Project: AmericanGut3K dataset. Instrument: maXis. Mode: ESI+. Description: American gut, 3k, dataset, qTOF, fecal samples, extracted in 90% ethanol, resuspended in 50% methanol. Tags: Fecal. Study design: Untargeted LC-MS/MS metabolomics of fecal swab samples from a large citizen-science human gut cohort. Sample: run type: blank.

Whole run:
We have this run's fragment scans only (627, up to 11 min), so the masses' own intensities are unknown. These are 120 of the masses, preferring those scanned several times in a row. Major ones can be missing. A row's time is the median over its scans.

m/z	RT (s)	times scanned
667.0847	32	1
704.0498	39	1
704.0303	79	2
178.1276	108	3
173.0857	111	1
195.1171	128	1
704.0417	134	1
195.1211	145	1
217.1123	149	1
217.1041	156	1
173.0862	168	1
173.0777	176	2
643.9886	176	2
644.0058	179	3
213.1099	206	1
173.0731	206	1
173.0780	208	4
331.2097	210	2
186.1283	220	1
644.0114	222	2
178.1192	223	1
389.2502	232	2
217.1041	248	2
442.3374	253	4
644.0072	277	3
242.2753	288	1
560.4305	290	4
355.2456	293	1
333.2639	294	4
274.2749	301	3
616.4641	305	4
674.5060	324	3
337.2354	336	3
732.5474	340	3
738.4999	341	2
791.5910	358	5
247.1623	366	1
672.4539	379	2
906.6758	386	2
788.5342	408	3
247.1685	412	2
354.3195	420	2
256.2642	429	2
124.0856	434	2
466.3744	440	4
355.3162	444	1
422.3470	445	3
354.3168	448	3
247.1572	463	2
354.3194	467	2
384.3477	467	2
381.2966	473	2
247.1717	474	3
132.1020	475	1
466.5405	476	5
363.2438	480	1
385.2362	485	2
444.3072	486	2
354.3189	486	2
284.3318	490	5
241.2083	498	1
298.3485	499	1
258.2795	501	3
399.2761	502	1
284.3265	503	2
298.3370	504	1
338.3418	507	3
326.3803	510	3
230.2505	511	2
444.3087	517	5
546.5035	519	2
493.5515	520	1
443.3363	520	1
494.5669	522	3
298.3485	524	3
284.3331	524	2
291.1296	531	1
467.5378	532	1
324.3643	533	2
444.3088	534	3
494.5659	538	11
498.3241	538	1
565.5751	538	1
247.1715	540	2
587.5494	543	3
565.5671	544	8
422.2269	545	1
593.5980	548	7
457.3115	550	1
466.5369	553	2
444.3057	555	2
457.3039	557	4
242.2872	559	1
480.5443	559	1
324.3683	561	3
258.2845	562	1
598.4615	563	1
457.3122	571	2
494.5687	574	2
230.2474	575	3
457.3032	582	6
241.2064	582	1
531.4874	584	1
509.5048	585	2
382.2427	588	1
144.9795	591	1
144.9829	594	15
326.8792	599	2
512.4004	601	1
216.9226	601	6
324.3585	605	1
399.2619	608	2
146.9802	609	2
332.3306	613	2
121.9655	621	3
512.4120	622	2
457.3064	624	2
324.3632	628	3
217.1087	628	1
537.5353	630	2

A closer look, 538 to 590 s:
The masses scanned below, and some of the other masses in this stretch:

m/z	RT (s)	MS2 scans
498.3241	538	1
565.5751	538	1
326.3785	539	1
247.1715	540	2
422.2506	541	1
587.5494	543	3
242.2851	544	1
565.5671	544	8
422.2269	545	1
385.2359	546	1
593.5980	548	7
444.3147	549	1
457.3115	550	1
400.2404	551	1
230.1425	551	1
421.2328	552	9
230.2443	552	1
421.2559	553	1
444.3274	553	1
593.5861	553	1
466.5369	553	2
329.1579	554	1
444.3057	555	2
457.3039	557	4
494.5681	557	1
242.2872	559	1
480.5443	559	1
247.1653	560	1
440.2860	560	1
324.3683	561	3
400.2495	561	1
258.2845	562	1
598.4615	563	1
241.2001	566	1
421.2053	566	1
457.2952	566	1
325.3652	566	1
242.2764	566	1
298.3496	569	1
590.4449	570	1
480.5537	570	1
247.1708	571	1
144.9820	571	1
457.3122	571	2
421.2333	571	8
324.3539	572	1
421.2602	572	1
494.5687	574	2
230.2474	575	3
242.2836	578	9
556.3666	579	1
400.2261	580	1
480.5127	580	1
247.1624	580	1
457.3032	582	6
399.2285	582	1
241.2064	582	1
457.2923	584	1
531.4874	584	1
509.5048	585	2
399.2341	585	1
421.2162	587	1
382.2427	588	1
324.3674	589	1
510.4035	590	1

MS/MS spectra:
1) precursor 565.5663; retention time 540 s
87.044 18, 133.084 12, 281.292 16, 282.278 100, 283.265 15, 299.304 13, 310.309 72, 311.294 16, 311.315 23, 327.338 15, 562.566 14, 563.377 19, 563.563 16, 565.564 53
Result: Tentative composition C36H73N2O2+. Confidence 0.63.
Annotated peaks: m/z 565.564 precursor; m/z 327.338 C20H43N2O+; m/z 311.294 C20H39O2+; m/z 310.309 C20H40NO+; m/z 299.304 C18H39N2O+; m/z 282.278 C18H36NO+; m/z 87.044 C4H7O2+
Candidates for C36H72N2O2 [M+H]+, with the chance of each: N-[2-(hexadecanoylamino)ethyl]octadecanamide, CCCCCCCCCCCCCCCCCC(=O)NCCNC(=O)CCCCCCCCCCCCCCC, p=0.20; N-[4-(hexadecanoylamino)butyl]hexadecanamide, CCCCCCCCCCCCCCCC(=O)NCCCCNC(=O)CCCCCCCCCCCCCCC, p=0.09; other, p=0.71

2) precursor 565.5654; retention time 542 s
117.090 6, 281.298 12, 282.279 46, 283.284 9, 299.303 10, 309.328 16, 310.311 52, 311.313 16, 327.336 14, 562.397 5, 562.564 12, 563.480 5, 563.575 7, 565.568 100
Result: Likely N-[2-(hexadecanoylamino)ethyl]octadecanamide, CCCCCCCCCCCCCCCCCC(=O)NCCNC(=O)CCCCCCCCCCCCCCC or a close isomer (C36H72N2O2, [M+H]+). Confidence 0.74. Class: Fatty Acyls. This scan alone may not settle the call.
Annotated peaks: m/z 565.568 precursor; m/z 327.336 C20H43N2O+; m/z 310.311 C20H40NO+; m/z 282.279 C18H36NO+; m/z 117.090 C6H13O2+

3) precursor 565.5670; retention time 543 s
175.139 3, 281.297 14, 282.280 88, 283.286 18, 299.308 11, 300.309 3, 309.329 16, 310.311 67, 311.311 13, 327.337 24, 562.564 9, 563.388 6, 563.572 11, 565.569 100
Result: Likely N-[2-(hexadecanoylamino)ethyl]octadecanamide, CCCCCCCCCCCCCCCCCC(=O)NCCNC(=O)CCCCCCCCCCCCCCC or a close isomer (C36H72N2O2, [M+H]+). Confidence 0.74. Class: Fatty Acyls. This scan alone may not settle the call.
Annotated peaks: m/z 565.569 precursor; m/z 327.337 C20H43N2O+; m/z 310.311 C20H40NO+; m/z 282.280 C18H36NO+

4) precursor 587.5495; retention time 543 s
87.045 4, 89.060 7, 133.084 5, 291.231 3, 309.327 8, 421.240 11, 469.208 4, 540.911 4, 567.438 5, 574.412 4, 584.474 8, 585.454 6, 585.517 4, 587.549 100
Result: Comes out with scan 2, and the two masses fit one molecule, C36H72N2O2, as [M+H]+ there and [M+Na]+ here. So this ion is probably C36H72N2NaO2+.

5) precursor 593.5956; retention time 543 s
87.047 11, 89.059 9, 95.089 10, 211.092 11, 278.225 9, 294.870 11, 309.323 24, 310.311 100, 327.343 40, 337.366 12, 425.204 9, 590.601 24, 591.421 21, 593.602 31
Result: C38H77N2O2+; most likely C38H76N2O2 as [M+H]+. No structure assigned.

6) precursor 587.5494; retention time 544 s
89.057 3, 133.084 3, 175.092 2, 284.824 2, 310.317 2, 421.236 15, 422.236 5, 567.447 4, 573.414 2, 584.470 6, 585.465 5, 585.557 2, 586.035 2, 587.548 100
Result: Elutes with scan 2, and together they fit one molecule, C36H72N2O2, as [M+H]+ there and [M+Na]+ here. The ion is then C36H72N2NaO2+.

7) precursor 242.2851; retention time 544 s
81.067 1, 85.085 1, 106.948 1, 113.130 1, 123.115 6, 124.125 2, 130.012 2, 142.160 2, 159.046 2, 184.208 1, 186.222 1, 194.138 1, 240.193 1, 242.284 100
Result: Tentative composition C16H36N+.

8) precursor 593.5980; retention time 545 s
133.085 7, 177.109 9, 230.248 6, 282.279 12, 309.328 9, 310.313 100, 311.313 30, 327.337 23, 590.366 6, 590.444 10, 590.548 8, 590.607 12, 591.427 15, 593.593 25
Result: C38H77N2O2+; most likely C38H76N2O2 as [M+H]+. No structure assigned.

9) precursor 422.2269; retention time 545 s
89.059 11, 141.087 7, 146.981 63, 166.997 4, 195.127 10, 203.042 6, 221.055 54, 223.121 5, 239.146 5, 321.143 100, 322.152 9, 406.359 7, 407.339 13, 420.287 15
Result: Tentative composition C17H38NNaO7P+. Confidence 0.88.
Annotated peaks: m/z 321.143 C12H27NaO6P+; m/z 221.055 C6H15NaO5P+; m/z 146.981 C2H5NaO4P+; m/z 141.087 C6H14NaO2+; m/z 89.059 C4H9O2+

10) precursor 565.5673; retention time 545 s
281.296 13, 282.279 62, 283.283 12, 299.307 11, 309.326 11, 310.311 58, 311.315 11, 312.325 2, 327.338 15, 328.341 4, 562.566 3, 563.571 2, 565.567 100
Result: Likely N-[2-(hexadecanoylamino)ethyl]octadecanamide, CCCCCCCCCCCCCCCCCC(=O)NCCNC(=O)CCCCCCCCCCCCCCC or a close isomer (C36H72N2O2, [M+H]+). Confidence 0.73. Class: Fatty Acyls.
Annotated peaks: m/z 565.567 precursor; m/z 327.338 C20H43N2O+; m/z 310.311 C20H40NO+; m/z 309.326 C20H41N2+; m/z 299.307 C18H39N2O+; m/z 282.279 C18H36NO+; m/z 281.296 C18H37N2+

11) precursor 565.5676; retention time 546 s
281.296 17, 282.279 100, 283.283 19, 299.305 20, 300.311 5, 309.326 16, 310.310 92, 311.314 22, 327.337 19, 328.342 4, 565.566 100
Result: Likely N-[2-(hexadecanoylamino)ethyl]octadecanamide, CCCCCCCCCCCCCCCCCC(=O)NCCNC(=O)CCCCCCCCCCCCCCC or a close isomer (C36H72N2O2, [M+H]+). Confidence 0.73. Class: Fatty Acyls.
Annotated peaks: m/z 565.566 precursor; m/z 327.337 C20H43N2O+; m/z 310.310 C20H40NO+; m/z 309.326 C20H41N2+; m/z 299.305 C18H39N2O+; m/z 282.279 C18H36NO+; m/z 281.296 C18H37N2+

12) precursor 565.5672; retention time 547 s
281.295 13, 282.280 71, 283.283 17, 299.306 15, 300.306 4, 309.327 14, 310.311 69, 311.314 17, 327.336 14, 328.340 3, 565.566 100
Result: Likely N-[2-(hexadecanoylamino)ethyl]octadecanamide, CCCCCCCCCCCCCCCCCC(=O)NCCNC(=O)CCCCCCCCCCCCCCC or a close isomer (C36H72N2O2, [M+H]+). Confidence 0.73. Class: Fatty Acyls.
Annotated peaks: m/z 327.336 C20H43N2O+; m/z 310.311 C20H40NO+; m/z 309.327 C20H41N2+; m/z 299.306 C18H39N2O+; m/z 282.280 C18H36NO+; m/z 281.295 C18H37N2+

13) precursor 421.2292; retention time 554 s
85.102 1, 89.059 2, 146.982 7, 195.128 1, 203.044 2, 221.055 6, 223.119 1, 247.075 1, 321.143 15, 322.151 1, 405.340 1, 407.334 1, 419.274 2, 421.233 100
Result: C18H39NaO7P+; most likely C18H39O7P as [M+Na]+. No structure assigned. Confidence 0.97. Class: Organic phosphoric acids and derivatives.
Annotated peaks: m/z 421.233 precursor; m/z 321.143 C12H27NaO6P+; m/z 221.055 C6H15NaO5P+; m/z 203.044 C6H13NaO4P+; m/z 146.982 C2H5NaO4P+; m/z 89.059 C4H9O2+
Candidates for C18H39O7P [M+Na]+, with the chance of each: Tri(butoxyethyl)phosphate, CCCCOCCOP(=O)(OCCOCCCC)OCCOCCCC, p=0.14; other, p=0.86

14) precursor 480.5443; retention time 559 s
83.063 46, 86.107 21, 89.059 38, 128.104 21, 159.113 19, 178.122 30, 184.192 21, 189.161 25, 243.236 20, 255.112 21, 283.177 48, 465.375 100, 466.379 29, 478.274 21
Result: Low-mass fragments fit 89.059 C4H9O2+. No confident formula. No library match.

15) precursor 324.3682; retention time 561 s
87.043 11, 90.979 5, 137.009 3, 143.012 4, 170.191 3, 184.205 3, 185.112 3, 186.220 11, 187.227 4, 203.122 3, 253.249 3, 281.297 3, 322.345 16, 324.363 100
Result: Low-mass fragments fit 87.043 C4H7O2+. No confident formula. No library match.

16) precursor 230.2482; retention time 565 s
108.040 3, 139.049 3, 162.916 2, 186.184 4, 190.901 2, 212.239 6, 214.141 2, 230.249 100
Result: Composition C14H32NO+; not identified further.

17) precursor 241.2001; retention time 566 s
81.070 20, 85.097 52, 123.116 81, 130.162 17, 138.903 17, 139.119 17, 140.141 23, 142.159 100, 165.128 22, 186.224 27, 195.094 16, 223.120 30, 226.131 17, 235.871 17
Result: Low-mass fragments fit 142.159 C9H20N+, 81.070 C6H9+. No confident formula. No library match.

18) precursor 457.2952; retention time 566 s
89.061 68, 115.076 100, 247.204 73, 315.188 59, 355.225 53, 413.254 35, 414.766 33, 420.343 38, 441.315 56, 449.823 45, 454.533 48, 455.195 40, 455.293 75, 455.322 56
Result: Tentative composition C28H41O5+.

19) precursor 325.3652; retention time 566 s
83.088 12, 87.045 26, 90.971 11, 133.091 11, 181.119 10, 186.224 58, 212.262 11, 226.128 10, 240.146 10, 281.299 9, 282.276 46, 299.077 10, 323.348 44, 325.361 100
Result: No confident formula. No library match.

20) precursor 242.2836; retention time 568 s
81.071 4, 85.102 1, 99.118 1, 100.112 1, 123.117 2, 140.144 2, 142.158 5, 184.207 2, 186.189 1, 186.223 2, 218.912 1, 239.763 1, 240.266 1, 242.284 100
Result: Composition C16H36N+; not identified further. This scan alone may not settle the call.

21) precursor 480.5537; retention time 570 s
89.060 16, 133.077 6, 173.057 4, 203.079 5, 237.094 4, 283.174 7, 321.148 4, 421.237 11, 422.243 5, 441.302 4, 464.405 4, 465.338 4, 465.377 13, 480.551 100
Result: Low-mass fragments fit 89.060 C4H9O2+. No confident formula. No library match.

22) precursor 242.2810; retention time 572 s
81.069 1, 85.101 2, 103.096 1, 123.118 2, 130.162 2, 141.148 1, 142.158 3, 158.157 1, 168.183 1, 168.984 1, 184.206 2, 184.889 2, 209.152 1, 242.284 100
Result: No confident formula. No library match.

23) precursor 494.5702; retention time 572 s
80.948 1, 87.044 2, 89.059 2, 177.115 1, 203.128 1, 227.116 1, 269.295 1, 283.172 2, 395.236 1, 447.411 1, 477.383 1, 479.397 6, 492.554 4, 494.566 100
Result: Low-mass fragments fit 89.059 C4H9O2+, 87.044 C4H7O2+. No confident formula. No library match.

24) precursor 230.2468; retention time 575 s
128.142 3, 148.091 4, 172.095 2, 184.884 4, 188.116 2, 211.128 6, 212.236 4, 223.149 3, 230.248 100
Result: Tentative composition C14H32NO+. This scan alone may not settle the call.

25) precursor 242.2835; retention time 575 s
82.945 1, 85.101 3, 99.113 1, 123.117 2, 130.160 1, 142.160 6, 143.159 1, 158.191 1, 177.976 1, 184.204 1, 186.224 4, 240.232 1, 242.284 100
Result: Tentative composition C16H36N+. This scan alone may not settle the call.

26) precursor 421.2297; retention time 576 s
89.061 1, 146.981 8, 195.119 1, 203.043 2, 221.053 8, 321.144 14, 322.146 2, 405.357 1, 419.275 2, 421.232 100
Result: Composition C18H39NaO7P+; not identified further. Confidence 1.00. Class: Organic phosphoric acids and derivatives.
Annotated peaks: m/z 421.232 precursor; m/z 321.144 C12H27NaO6P+; m/z 221.053 C6H15NaO5P+; m/z 203.043 C6H13NaO4P+; m/z 146.981 C2H5NaO4P+

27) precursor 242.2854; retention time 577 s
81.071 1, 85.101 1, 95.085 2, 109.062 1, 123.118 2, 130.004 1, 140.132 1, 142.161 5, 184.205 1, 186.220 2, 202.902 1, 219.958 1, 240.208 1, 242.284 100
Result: Tentative composition C16H36N+.

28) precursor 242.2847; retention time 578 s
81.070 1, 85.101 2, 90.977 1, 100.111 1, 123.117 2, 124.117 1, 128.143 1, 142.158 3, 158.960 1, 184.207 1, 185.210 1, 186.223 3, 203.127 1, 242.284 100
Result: Composition C16H36N+; not identified further.

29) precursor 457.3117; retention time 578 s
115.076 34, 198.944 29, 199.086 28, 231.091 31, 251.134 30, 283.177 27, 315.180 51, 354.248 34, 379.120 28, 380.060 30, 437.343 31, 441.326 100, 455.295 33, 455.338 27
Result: Low-mass fragments fit 115.076 C6H11O2+. No confident formula. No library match.

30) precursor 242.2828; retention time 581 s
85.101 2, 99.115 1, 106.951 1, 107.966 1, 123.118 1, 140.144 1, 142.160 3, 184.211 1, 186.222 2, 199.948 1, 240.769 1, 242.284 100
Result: Tentative composition C16H36N+. Confidence 0.88. Class: Organonitrogen compounds.
Annotated peaks: m/z 242.284 precursor; m/z 186.222 C12H28N+ (C4H8 lost); m/z 142.160 C9H20N+; m/z 85.101 C6H13+

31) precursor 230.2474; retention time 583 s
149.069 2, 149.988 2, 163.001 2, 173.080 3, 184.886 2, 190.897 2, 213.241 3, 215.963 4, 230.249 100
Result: Tentative composition C14H32NO+.

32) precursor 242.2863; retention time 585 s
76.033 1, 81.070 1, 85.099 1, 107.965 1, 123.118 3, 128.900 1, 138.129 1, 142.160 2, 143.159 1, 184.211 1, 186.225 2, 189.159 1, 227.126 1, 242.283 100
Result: Low-mass fragments fit 142.160 C9H20N+. No confident formula. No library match.

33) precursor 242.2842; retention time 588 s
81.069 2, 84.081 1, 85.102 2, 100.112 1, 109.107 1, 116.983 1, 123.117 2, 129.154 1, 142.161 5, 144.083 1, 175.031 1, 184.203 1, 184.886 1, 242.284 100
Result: Composition C16H36N+; not identified further.

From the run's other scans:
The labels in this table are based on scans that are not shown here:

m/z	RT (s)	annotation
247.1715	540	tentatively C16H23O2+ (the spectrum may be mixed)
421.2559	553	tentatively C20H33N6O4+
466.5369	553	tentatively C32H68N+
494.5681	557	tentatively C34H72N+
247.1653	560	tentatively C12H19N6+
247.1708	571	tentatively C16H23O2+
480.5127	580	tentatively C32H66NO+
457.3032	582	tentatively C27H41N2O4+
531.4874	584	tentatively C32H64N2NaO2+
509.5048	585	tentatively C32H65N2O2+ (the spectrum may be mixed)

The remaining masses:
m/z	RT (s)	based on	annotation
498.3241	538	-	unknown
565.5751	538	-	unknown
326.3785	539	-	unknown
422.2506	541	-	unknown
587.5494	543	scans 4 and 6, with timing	probably [M+Na]+ of the molecule that gives 565.5671 (likely N-[2-(hexadecanoylamino)ethyl]octadecanamide or an isomer), usually a lab contaminant
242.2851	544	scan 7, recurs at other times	tentatively C16H36N+ (perhaps background, or a peak's tail)
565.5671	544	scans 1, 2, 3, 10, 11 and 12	likely N-[2-(hexadecanoylamino)ethyl]octadecanamide or an isomer, C36H72N2O2 [M+H]+, usually a lab contaminant
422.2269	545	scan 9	tentatively C17H38NNaO7P+
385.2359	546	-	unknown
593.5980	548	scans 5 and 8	probably C38H76N2O2 [M+H]+
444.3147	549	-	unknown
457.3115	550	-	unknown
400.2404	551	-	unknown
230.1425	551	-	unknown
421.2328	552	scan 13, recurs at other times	probably C18H39O7P [M+Na]+ (perhaps background, or a peak's tail)
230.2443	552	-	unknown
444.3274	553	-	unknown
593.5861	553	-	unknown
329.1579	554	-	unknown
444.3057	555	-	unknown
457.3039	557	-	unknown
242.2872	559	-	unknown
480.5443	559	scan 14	unknown
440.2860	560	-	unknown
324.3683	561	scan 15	unknown
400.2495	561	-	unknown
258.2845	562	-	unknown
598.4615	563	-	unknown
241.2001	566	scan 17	unknown
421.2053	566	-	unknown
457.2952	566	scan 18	tentatively C28H41O5+
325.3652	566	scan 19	unknown
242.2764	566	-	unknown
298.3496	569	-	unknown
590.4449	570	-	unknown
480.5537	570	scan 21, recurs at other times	unknown (perhaps background, or a peak's tail)
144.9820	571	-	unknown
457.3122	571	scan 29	unknown
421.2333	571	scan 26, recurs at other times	C18H39NaO7P+ (perhaps background, or a peak's tail)
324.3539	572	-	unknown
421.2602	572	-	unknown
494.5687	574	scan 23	unknown
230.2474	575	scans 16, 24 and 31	probably C14H32NO+
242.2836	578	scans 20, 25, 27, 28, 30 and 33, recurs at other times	probably C16H36N+ (perhaps background, or a peak's tail)
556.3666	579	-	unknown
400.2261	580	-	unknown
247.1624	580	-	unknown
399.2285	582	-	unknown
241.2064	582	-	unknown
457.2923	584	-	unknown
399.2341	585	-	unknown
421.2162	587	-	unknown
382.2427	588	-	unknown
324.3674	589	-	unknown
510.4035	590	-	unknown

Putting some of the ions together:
- At 544 s, 2 masses probably come from one molecule, likely N-[2-(hexadecanoylamino)ethyl]octadecanamide or an isomer (C36H72N2O2), usually a lab contaminant: 565.5671 [M+H]+ and 587.5494 [M+Na]+.